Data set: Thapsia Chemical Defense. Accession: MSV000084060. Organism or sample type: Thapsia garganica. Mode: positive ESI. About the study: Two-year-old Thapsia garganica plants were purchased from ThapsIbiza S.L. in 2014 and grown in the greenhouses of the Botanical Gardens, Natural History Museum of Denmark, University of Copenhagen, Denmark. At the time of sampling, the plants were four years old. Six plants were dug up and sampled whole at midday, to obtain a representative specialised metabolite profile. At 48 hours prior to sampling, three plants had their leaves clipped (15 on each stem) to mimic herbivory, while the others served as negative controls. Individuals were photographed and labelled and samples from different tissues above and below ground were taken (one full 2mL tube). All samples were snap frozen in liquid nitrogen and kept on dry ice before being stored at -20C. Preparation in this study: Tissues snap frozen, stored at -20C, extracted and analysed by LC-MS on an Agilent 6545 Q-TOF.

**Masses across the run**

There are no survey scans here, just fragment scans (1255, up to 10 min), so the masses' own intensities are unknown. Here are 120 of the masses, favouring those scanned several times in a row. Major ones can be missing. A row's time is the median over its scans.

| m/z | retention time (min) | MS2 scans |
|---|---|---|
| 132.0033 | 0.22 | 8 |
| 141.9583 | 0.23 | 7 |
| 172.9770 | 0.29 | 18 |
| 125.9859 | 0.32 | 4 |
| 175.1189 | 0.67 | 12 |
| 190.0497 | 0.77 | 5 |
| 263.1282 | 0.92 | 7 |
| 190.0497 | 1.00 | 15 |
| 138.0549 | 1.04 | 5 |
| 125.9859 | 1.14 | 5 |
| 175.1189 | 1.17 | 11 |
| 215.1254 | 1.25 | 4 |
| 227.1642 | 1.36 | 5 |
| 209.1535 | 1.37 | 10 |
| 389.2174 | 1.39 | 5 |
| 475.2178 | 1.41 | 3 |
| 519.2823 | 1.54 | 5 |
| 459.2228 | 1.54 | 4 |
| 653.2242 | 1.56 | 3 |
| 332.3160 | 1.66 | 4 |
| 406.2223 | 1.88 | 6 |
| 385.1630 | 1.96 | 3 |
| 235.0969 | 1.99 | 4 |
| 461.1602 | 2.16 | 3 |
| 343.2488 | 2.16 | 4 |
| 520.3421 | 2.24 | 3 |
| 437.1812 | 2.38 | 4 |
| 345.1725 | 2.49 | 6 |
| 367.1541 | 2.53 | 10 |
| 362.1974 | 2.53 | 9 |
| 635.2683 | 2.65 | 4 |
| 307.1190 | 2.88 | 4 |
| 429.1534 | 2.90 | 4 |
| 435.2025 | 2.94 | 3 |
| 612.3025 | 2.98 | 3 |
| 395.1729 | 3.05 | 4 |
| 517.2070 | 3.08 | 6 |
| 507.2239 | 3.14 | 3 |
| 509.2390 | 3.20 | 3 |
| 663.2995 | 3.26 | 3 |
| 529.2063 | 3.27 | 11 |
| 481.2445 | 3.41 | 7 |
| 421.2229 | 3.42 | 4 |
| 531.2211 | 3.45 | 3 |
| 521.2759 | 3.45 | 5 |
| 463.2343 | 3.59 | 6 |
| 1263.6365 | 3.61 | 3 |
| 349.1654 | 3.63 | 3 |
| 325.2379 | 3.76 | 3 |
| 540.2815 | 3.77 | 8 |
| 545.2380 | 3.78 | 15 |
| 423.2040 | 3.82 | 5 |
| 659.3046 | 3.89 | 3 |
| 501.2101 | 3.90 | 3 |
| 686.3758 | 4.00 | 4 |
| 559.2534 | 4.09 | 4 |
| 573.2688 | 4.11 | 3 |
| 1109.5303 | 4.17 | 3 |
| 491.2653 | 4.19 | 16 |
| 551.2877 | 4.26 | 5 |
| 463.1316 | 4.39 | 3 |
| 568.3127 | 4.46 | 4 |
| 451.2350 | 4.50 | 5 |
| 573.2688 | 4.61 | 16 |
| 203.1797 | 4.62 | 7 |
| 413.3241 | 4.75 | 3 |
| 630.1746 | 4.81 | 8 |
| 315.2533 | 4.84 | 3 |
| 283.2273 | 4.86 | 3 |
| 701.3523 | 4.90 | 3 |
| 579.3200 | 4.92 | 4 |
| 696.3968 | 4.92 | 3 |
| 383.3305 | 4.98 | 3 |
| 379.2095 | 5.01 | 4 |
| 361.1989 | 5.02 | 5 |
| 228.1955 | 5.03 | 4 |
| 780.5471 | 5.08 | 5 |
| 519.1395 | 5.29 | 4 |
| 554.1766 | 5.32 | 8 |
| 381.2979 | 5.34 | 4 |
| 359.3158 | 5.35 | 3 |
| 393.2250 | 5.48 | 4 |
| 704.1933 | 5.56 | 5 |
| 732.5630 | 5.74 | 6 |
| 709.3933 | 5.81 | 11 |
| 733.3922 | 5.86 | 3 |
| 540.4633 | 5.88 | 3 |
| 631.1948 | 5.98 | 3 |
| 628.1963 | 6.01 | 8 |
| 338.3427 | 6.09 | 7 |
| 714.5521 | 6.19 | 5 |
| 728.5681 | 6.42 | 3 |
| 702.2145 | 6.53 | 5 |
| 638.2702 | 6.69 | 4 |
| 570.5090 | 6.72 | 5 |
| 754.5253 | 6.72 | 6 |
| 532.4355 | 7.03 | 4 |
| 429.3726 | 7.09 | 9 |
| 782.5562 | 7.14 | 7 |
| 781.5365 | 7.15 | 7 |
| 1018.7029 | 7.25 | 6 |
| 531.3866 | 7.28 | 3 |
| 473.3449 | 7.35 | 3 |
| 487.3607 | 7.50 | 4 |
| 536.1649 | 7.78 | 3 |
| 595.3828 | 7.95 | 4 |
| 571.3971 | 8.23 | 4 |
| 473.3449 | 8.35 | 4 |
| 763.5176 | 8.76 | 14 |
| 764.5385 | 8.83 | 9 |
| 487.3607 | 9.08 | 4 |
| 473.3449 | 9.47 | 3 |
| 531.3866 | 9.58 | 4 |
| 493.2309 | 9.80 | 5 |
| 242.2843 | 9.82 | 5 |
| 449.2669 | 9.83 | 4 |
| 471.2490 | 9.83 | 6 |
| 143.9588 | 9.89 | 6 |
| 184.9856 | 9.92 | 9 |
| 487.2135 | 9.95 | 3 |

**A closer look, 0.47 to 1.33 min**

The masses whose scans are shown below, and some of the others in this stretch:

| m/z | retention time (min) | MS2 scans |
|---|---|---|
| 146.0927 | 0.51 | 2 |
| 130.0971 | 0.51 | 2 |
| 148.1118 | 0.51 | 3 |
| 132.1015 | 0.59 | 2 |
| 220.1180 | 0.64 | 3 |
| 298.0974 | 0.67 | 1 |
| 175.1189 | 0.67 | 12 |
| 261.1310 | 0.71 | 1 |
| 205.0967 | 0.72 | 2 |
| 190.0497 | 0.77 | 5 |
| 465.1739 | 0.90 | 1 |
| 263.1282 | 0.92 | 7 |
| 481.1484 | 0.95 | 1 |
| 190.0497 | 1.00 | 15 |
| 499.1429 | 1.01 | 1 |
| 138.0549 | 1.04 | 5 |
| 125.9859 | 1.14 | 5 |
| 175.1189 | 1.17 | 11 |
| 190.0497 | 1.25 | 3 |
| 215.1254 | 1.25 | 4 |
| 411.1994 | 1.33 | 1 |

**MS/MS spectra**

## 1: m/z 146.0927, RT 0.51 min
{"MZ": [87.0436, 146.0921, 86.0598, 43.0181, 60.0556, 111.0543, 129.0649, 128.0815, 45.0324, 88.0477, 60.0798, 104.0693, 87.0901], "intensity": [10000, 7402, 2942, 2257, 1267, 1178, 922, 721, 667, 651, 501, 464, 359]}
Putatively 4-guanidinobutanoic acid (C5H11N3O2, [M+H]+): N=C(N)NCCCC(=O)O Stereochemistry is not determined.
Peaks:
  43.0181 C2H3O+ (C3H9N3O lost)
  86.0598 C4H8NO+ (CH4N2O lost)
  87.0436 C4H7O2+ (*CCCC(=O)O)
  111.0543 C5H7N2O+ (H2O + NH3 lost)
  128.0815 C5H10N3O+ (H2O lost)
  129.0649 C5H9N2O2+ (NH3 lost)
  146.0921 C5H12N3O2+ precursor

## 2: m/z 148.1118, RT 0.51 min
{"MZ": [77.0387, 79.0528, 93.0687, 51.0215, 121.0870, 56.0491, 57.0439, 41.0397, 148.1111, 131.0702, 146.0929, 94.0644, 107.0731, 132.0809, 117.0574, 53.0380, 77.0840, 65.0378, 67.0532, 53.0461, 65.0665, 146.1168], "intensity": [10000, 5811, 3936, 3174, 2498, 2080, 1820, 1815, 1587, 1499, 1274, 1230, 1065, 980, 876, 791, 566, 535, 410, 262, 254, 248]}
Likely formula C10H13N ([M+H]+, ion C10H14N+).
Peaks:
  53.0380 C4H5+ (C6H9N lost)
  56.0491 C3H6N+ (C7H8 lost)
  65.0378 C5H5+ (C5H9N lost)
  67.0532 C5H7+ (C5H7N lost)
  77.0387 C6H5+ (C4H9N lost)
  93.0687 C7H9+ (C3H5N lost)
  94.0644 C6H8N+ (C4H6 lost)
  107.0731 C7H9N+•
  132.0809 C9H10N+ (CH4 lost)
  148.1111 C10H14N+ precursor

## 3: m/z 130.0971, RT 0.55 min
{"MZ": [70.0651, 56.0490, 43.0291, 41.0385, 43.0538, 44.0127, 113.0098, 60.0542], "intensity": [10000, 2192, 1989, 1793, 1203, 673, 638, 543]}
Best ion formula, uncertain: C5H12N3O+. Possibly formed in the source.
Peaks:
  41.0385 C3H5+ (C2H7N3O lost)
  43.0538 C3H7+ (C2H5N3O lost)
  44.0127 CH2NO+ (C4H10N2 lost)
  56.0490 C3H6N+ (C2H6N2O lost)
  70.0651 C4H8N+ (CH4N2O lost)

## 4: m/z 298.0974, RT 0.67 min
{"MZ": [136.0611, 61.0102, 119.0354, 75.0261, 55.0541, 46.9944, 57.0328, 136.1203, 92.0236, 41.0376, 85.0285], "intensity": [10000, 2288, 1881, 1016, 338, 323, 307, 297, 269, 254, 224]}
[M+H]+ of 5'-methylthioadenosine (C11H15N5O3S); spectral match. CSCC1OC(n2cnc3c(N)ncnc32)C(O)C1O.
Peaks:
  41.0376 C3H5+
  46.9944 CH3S+
  57.0328 C3H5O+
  61.0102 C2H5S+
  75.0261 C3H7S+
  119.0354 C5H3N4+ (C6H13NO3S lost)
  136.0611 C5H6N5+ protonated adenine

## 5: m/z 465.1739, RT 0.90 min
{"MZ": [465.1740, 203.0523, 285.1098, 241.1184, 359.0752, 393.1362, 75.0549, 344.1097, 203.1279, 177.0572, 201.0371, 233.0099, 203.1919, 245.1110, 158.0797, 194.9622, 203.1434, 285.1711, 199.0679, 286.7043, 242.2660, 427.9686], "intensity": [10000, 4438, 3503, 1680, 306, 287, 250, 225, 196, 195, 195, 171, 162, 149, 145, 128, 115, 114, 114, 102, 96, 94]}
Likely formula C21H30O10 ([M+Na]+, ion C21H30NaO10+).
Peaks:
  201.0371 C6H10NaO6+
  203.0523 C6H12NaO6+
  203.1279 C10H19O4+
  241.1184 C14H18NaO2+
  285.1098 C15H18NaO4+ (C6H12O6 lost)
  465.1740 C21H30NaO10+ precursor

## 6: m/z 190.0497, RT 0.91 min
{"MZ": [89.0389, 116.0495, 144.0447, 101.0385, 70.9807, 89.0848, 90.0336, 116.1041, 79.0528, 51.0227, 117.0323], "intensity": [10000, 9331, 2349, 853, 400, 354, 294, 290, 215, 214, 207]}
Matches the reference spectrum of Kynurenic acid. Formula C10H7NO3, ion [M+H]+, structure O=C(O)c1cc(=O)c2ccccc2[nH]1. (Quinolines and derivatives).
Peaks:
  89.0389 C7H5+ (C3H3NO3 lost)
  90.0336 C6H4N+ (C4H4O3 lost)
  101.0385 C8H5+ (C2H3NO3 lost)
  116.0495 C8H6N+ (C2H2O3 lost)
  144.0447 C9H6NO+ (CH2O2 lost)

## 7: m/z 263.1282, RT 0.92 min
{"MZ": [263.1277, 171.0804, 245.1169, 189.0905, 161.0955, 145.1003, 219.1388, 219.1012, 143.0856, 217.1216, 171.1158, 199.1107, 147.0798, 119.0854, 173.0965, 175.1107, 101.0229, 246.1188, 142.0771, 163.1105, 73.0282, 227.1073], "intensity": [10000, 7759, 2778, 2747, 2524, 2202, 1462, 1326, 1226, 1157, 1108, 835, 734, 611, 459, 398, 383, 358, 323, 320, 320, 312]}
The ion is C15H19O4+.
Peaks:
  73.0282 C3H5O2+ (C12H14O2 lost)
  101.0229 C4H5O3+ (C11H14O lost)
  119.0854 C9H11+ (C6H8O4 lost)
  143.0856 C11H11+ (C4H8O4 lost)
  145.1003 C11H13+ (C4H6O4 lost)
  147.0798 C10H11O+ (C5H8O3 lost)
  161.0955 C11H13O+ (C4H6O3 lost)
  163.1105 C11H15O+ (C4H4O3 lost)
  171.0804 C12H11O+ (C3H8O3 lost)
  171.1158 C13H15+ (C2H4O4 lost)
  173.0965 C12H13O+ (C3H6O3 lost)
  175.1107 C12H15O+ (C3H4O3 lost)
  189.0905 C12H13O2+ (C3H6O2 lost)
  199.1107 C14H15O+ (CH2O2 + H2O lost)
  217.1216 C14H17O2+ (CH2O2 lost)
  219.1012 C13H15O3+ (C2H4O lost)
  227.1073 C15H15O2+ (2 H2O lost)
  245.1169 C15H17O3+ (H2O lost)
  263.1277 C15H19O4+ precursor

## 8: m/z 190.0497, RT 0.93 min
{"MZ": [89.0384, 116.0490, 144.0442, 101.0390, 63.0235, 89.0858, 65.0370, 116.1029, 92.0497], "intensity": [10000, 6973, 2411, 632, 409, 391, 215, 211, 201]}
[M+H]+, C10H7NO3, O=C(O)c1cc(=O)c2ccccc2[nH]1, Kynurenic acid [level 2]. Class: Quinolines and derivatives.
Peaks:
  63.0235 C5H3+ (C5H5NO3 lost)
  89.0384 C7H5+ (C3H3NO3 lost)
  101.0390 C8H5+ (C2H3NO3 lost)
  116.0490 C8H6N+ (C2H2O3 lost)
  144.0442 C9H6NO+ (CH2O2 lost)

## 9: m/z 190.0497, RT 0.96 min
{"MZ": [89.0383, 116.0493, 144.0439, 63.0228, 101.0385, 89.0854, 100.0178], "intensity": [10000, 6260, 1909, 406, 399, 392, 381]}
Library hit: Kynurenic acid; C10H7NO3; [M+H]+; O=C(O)c1cc(=O)c2ccccc2[nH]1.
Peaks:
  63.0228 C5H3+ (C5H5NO3 lost)
  89.0383 C7H5+ (C3H3NO3 lost)
  101.0385 C8H5+ (C2H3NO3 lost)
  116.0493 C8H6N+ (C2H2O3 lost)
  144.0439 C9H6NO+ (CH2O2 lost)

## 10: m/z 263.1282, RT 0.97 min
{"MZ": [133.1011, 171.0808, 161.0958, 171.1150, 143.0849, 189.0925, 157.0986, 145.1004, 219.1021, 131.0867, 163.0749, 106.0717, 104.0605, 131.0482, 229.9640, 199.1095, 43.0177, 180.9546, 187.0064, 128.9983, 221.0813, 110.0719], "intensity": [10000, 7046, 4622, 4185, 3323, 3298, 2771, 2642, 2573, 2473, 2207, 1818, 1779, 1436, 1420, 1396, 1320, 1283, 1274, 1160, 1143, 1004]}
The ion is C15H19O4+.
Candidates for C15H18O4 [M+H]+, with the chance of each:
  Austricine, CC1=CC(=O)C2=C(C)CC(O)C3C(C)C(=O)OC3C12 (0.21)
  CC1=C2C(=O)C=C(CO)C2C2OC(=O)C(C)C2CC1 (0.08)
  CC1=CC(=O)C2=C(C)C(O)CC3C(C)C(=O)OC3C12 (0.04)
  not listed (0.67)
Peaks:
  43.0177 C2H3O+
  131.0482 C9H7O+ (C6H12O3 lost)
  133.1011 C10H13+ (C5H6O4 lost)
  143.0849 C11H11+ (C4H8O4 lost)
  145.1004 C11H13+ (C4H6O4 lost)
  161.0958 C11H13O+ (C4H6O3 lost)
  163.0749 C10H11O2+ (C5H8O2 lost)
  171.0808 C12H11O+ (C3H8O3 lost)
  219.1021 C13H15O3+ (C2H4O lost)
  221.0813 C12H13O4+ (C3H6 lost)

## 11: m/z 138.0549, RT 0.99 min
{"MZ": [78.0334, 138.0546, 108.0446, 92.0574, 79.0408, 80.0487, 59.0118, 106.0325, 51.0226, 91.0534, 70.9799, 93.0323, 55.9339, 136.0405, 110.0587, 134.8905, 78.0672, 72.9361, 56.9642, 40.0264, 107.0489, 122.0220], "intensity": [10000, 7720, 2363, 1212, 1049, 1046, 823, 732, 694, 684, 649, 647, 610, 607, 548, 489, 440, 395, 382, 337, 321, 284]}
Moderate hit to Methyl nicotinate, COC(=O)c1cccnc1; C7H7NO2 as [M+H]+. The formula is firmer than the structure. (Organoheterocyclic compounds / Pyridines and derivatives).
Peaks:
  59.0118 C2H3O2+ (C5H5N lost)
  78.0334 C5H4N+ (C2H4O2 lost)
  79.0408 C5H5N+•
  80.0487 C5H6N+ (C2H2O2 lost)
  108.0446 C6H6NO+ (CH2O lost)
  138.0546 C7H8NO2+ precursor

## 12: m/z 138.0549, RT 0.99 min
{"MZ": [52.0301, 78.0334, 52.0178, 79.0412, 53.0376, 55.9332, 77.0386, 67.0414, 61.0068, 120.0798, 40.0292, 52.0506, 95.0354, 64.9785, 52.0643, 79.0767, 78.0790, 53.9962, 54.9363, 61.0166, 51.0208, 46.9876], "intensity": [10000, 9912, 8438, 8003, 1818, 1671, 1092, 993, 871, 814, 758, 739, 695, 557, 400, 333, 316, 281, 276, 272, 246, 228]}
The ion is C7H8NO2+.
Candidates, with the chance of each:
  Methyl nicotinate, COC(=O)c1cccnc1 as [M+H]+ (0.19)
  methyl pyridin-1-ium-1-carboxylate, COC(=O)[n+]1ccccc1 as [M]+ (0.05)
  methyl 1H-pyridine-2-carboxylate, COC(=O)C1=CC=C=CN1 as [M+H]+ (0.04)
  not listed (0.72)
Peaks:
  52.0178 C3H2N+ (C4H6O2 lost)
  53.0376 C4H5+ (C3H3NO2 lost)
  77.0386 C6H5+ (CH3NO2 lost)
  78.0334 C5H4N+ (C2H4O2 lost)
  79.0412 C5H5N+•

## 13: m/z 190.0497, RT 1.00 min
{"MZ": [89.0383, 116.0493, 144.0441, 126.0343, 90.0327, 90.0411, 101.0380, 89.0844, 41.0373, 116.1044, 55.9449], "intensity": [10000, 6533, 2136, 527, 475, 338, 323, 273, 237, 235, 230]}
Kynurenic acid, C10H7NO3, [M+H]+, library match (level 2). SMILES O=C(O)c1cc(=O)c2ccccc2[nH]1 Stereochemistry is not determined.
Peaks:
  89.0383 C7H5+ (C3H3NO3 lost)
  90.0327 C6H4N+ (C4H4O3 lost)
  101.0380 C8H5+ (C2H3NO3 lost)
  116.0493 C8H6N+ (C2H2O3 lost)
  144.0441 C9H6NO+ (CH2O2 lost)

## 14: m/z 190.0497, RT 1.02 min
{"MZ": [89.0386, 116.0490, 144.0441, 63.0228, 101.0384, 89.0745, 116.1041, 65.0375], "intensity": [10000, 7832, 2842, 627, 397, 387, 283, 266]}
[M+H]+, C10H7NO3, O=C(O)c1cc(=O)c2ccccc2[nH]1, Kynurenic acid [level 2]. Belongs to Organoheterocyclic compounds > Quinolines and derivatives.
Peaks:
  63.0228 C5H3+ (C5H5NO3 lost)
  65.0375 C5H5+ (C5H3NO3 lost)
  89.0386 C7H5+ (C3H3NO3 lost)
  101.0384 C8H5+ (C2H3NO3 lost)
  116.0490 C8H6N+ (C2H2O3 lost)
  144.0441 C9H6NO+ (CH2O2 lost)

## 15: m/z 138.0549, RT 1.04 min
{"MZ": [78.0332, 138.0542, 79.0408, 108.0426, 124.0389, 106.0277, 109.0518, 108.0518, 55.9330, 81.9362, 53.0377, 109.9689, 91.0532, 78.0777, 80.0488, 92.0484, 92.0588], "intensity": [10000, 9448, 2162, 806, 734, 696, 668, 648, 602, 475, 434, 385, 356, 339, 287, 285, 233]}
C7H7NO2, seen as [M+H]+. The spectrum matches Methyl nicotinate, c1ccc(C(=O)OC)cn1 (MSI level 2). Belongs to Pyridines and derivatives.
Peaks:
  53.0377 C4H5+ (C3H3NO2 lost)
  78.0332 C5H4N+ (*c1cccnc1)
  79.0408 C5H5N+•
  80.0488 C5H6N+ (*c1cccnc1)
  92.0484 C6H6N+ (CH2O2 lost)
  106.0277 C6H4NO+ (CH4O lost)
  124.0389 C6H6NO2+ (CH2 lost)
  138.0542 C7H8NO2+ precursor

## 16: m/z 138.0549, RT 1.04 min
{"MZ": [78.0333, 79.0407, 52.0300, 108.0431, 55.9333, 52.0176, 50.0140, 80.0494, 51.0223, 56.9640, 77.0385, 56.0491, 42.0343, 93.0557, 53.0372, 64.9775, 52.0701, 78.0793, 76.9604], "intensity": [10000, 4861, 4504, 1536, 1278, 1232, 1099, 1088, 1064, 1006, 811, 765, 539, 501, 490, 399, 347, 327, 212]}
The ion is C7H8NO2+.
Candidates, with the chance of each:
  Methyl nicotinate, COC(=O)c1cccnc1 as [M+H]+ (0.19)
  methyl pyridin-1-ium-1-carboxylate, COC(=O)[n+]1ccccc1 as [M]+ (0.05)
  methyl 1H-pyridine-2-carboxylate, COC(=O)C1=CC=C=CN1 as [M+H]+ (0.04)
  not listed (0.72)
Peaks:
  42.0343 C2H4N+ (C5H4O2 lost)
  50.0140 C4H2+•
  51.0223 C4H3+ (C3H5NO2 lost)
  52.0176 C3H2N+ (C4H6O2 lost)
  56.0491 C3H6N+ (C4H2O2 lost)
  77.0385 C6H5+ (CH3NO2 lost)
  78.0333 C5H4N+ (C2H4O2 lost)
  79.0407 C5H5N+•
  80.0494 C5H6N+ (C2H2O2 lost)
  108.0431 C6H6NO+ (CH2O lost)

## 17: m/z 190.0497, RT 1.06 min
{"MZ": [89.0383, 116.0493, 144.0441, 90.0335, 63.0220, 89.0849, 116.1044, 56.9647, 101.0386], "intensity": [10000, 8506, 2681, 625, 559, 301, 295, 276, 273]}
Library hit: Kynurenic acid; C10H7NO3; [M+H]+; O=C(O)c1cc(=O)c2ccccc2[nH]1.
Peaks:
  63.0220 C5H3+ (C5H5NO3 lost)
  89.0383 C7H5+ (C3H3NO3 lost)
  90.0335 C6H4N+ (C4H4O3 lost)
  101.0386 C8H5+ (C2H3NO3 lost)
  116.0493 C8H6N+ (C2H2O3 lost)
  144.0441 C9H6NO+ (CH2O2 lost)

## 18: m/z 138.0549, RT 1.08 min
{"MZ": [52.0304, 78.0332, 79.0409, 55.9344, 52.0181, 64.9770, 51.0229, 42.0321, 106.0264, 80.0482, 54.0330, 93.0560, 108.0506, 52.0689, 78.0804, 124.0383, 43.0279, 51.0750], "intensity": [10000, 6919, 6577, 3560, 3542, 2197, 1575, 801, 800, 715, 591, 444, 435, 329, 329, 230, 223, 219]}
The ion is C7H8NO2+.
Candidates, with the chance of each:
  Methyl nicotinate, COC(=O)c1cccnc1 as [M+H]+ (0.19)
  methyl pyridin-1-ium-1-carboxylate, COC(=O)[n+]1ccccc1 as [M]+ (0.05)
  methyl 1H-pyridine-2-carboxylate, COC(=O)C1=CC=C=CN1 as [M+H]+ (0.04)
  not listed (0.72)
Peaks:
  51.0229 C4H3+ (C3H5NO2 lost)
  52.0181 C3H2N+ (C4H6O2 lost)
  78.0332 C5H4N+ (C2H4O2 lost)
  79.0409 C5H5N+•

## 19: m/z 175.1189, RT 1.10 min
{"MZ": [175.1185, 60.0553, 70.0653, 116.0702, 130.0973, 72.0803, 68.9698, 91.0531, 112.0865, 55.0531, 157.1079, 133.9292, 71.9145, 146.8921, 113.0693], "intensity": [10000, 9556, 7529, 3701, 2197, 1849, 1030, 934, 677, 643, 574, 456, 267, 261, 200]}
Arginine, C6H14N4O2, [M+H]+, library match (level 2). SMILES N=C(N)NCCCC(N)C(=O)O. (Organic acids and derivatives > Carboxylic acids and derivatives).
Peaks:
  70.0653 C4H8N+ (C2H7N3O2 lost)
  72.0803 C4H10N+ (C2H5N3O2 lost)
  112.0865 C5H10N3+ (CH5NO2 lost)
  116.0702 C5H10NO2+ (*CCCC(N)C(=O)O)
  130.0973 C5H12N3O+ (CH3NO lost)
  175.1185 C6H15N4O2+ precursor

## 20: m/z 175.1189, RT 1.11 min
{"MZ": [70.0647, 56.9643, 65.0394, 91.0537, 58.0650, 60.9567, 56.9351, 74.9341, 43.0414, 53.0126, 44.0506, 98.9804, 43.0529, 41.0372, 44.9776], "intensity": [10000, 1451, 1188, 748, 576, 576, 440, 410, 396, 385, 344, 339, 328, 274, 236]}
Likely formula C6H14N4O2 ([M+H]+, ion C6H15N4O2+). Likely class: Carboxylic acids and derivatives.
Candidates for C6H14N4O2 [M+H]+, with the chance of each:
  Arginine, NC(N)=NCCCC(N)C(=O)O (0.17)
  not listed (0.83)
Peaks:
  58.0650 C3H8N+ (C3H7N3O2 lost)
  70.0647 C4H8N+ (C2H7N3O2 lost)

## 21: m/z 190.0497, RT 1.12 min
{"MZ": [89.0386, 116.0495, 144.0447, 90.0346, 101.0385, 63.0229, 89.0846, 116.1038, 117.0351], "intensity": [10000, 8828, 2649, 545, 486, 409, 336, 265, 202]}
Putatively Kynurenic acid (C10H7NO3, [M+H]+): c1c(C(=O)O)[nH]c2ccccc2c1=O Isomers are not excluded. Class: Organoheterocyclic compounds / Quinolines and derivatives.
Peaks:
  63.0229 C5H3+ (C5H5NO3 lost)
  89.0386 C7H5+ (C3H3NO3 lost)
  90.0346 C6H4N+ (C4H4O3 lost)
  101.0385 C8H5+ (C2H3NO3 lost)
  116.0495 C8H6N+ (C2H2O3 lost)
  144.0447 C9H6NO+ (CH2O2 lost)

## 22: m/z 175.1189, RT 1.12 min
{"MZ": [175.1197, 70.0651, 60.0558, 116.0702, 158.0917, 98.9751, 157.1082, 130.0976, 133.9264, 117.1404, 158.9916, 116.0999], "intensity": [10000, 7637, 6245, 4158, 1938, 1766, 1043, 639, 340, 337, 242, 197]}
Putatively Arginine (C6H14N4O2, [M+H]+): N=C(N)NCCCC(N)C(=O)O Isomers are not excluded. Compound class: Carboxylic acids and derivatives.
Peaks:
  70.0651 C4H8N+ (C2H7N3O2 lost)
  116.0702 C5H10NO2+ (*CCCC(N)C(=O)O)
  130.0976 C5H12N3O+ (CH3NO lost)
  158.0917 C6H12N3O2+ (NH3 lost)
  175.1197 C6H15N4O2+ precursor

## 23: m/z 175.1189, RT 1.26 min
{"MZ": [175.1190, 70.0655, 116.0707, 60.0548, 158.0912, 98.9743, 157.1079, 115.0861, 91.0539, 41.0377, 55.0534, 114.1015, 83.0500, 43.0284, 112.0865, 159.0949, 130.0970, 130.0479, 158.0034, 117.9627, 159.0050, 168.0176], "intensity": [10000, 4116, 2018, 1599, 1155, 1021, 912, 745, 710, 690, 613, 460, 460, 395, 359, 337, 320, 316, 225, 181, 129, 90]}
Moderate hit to Arginine, N=C(N)NCCCC(N)C(=O)O; C6H14N4O2 as [M+H]+. The formula is firmer than the structure.
Peaks:
  70.0655 C4H8N+ (C2H7N3O2 lost)
  112.0865 C5H10N3+ (CH5NO2 lost)
  114.1015 C5H12N3+ (CH3NO2 lost)
  115.0861 C5H11N2O+ (CH4N2O lost)
  116.0707 C5H10NO2+ (CH5N3 lost)
  130.0970 C5H12N3O+ (CH3NO lost)
  157.1079 C6H13N4O+ (H2O lost)
  158.0912 C6H12N3O2+ (NH3 lost)
  175.1190 C6H15N4O2+ precursor

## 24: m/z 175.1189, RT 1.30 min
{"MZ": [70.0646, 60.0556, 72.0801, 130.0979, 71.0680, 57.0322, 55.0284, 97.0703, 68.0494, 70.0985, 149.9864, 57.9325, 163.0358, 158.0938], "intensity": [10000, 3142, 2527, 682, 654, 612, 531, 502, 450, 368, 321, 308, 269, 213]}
The ion is C6H15N4O2+.
Peaks:
  55.0284 C2H3N2+ (C4H12N2O2 lost)
  68.0494 C4H6N+ (C2H9N3O2 lost)
  70.0646 C4H8N+ (C2H7N3O2 lost)
  72.0801 C4H10N+ (C2H5N3O2 lost)
  130.0979 C5H12N3O+ (CH3NO lost)

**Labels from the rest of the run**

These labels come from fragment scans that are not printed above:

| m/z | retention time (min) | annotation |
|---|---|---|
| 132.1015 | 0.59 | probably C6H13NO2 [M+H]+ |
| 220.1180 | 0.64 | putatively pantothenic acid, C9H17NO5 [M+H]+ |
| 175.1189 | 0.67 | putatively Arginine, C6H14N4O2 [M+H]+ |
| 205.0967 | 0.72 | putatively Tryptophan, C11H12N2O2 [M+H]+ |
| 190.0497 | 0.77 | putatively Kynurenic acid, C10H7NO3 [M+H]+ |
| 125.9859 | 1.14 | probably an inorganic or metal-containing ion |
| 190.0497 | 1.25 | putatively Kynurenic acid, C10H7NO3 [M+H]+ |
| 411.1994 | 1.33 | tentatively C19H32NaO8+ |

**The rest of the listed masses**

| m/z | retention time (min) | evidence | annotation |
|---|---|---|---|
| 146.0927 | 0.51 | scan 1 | putatively 4-guanidinobutanoic acid, C5H11N3O2 [M+H]+ |
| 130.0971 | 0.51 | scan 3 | tentatively C5H12N3O+ |
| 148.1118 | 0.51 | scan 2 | probably C10H13N [M+H]+ |
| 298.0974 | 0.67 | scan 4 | putatively 5'-methylthioadenosine, C11H15N5O3S [M+H]+ |
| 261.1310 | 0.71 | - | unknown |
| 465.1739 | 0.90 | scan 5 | probably C21H30O10 [M+Na]+ |
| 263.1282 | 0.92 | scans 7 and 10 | C15H19O4+ |
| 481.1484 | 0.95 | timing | probably [M+K]+ of the molecule that gives 465.1739 (C21H30O10) |
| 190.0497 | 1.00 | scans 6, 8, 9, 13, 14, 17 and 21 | putatively Kynurenic acid, C10H7NO3 [M+H]+ |
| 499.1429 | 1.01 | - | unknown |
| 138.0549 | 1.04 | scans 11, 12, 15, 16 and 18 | putatively Methyl nicotinate, C7H7NO2 [M+H]+ |
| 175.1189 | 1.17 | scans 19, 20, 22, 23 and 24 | putatively Arginine, C6H14N4O2 [M+H]+ |
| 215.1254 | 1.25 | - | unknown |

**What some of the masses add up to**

- At 0.90 min, 2 masses probably come from one molecule, C21H30O10: 465.1739 [M+Na]+ and 481.1484 [M+K]+.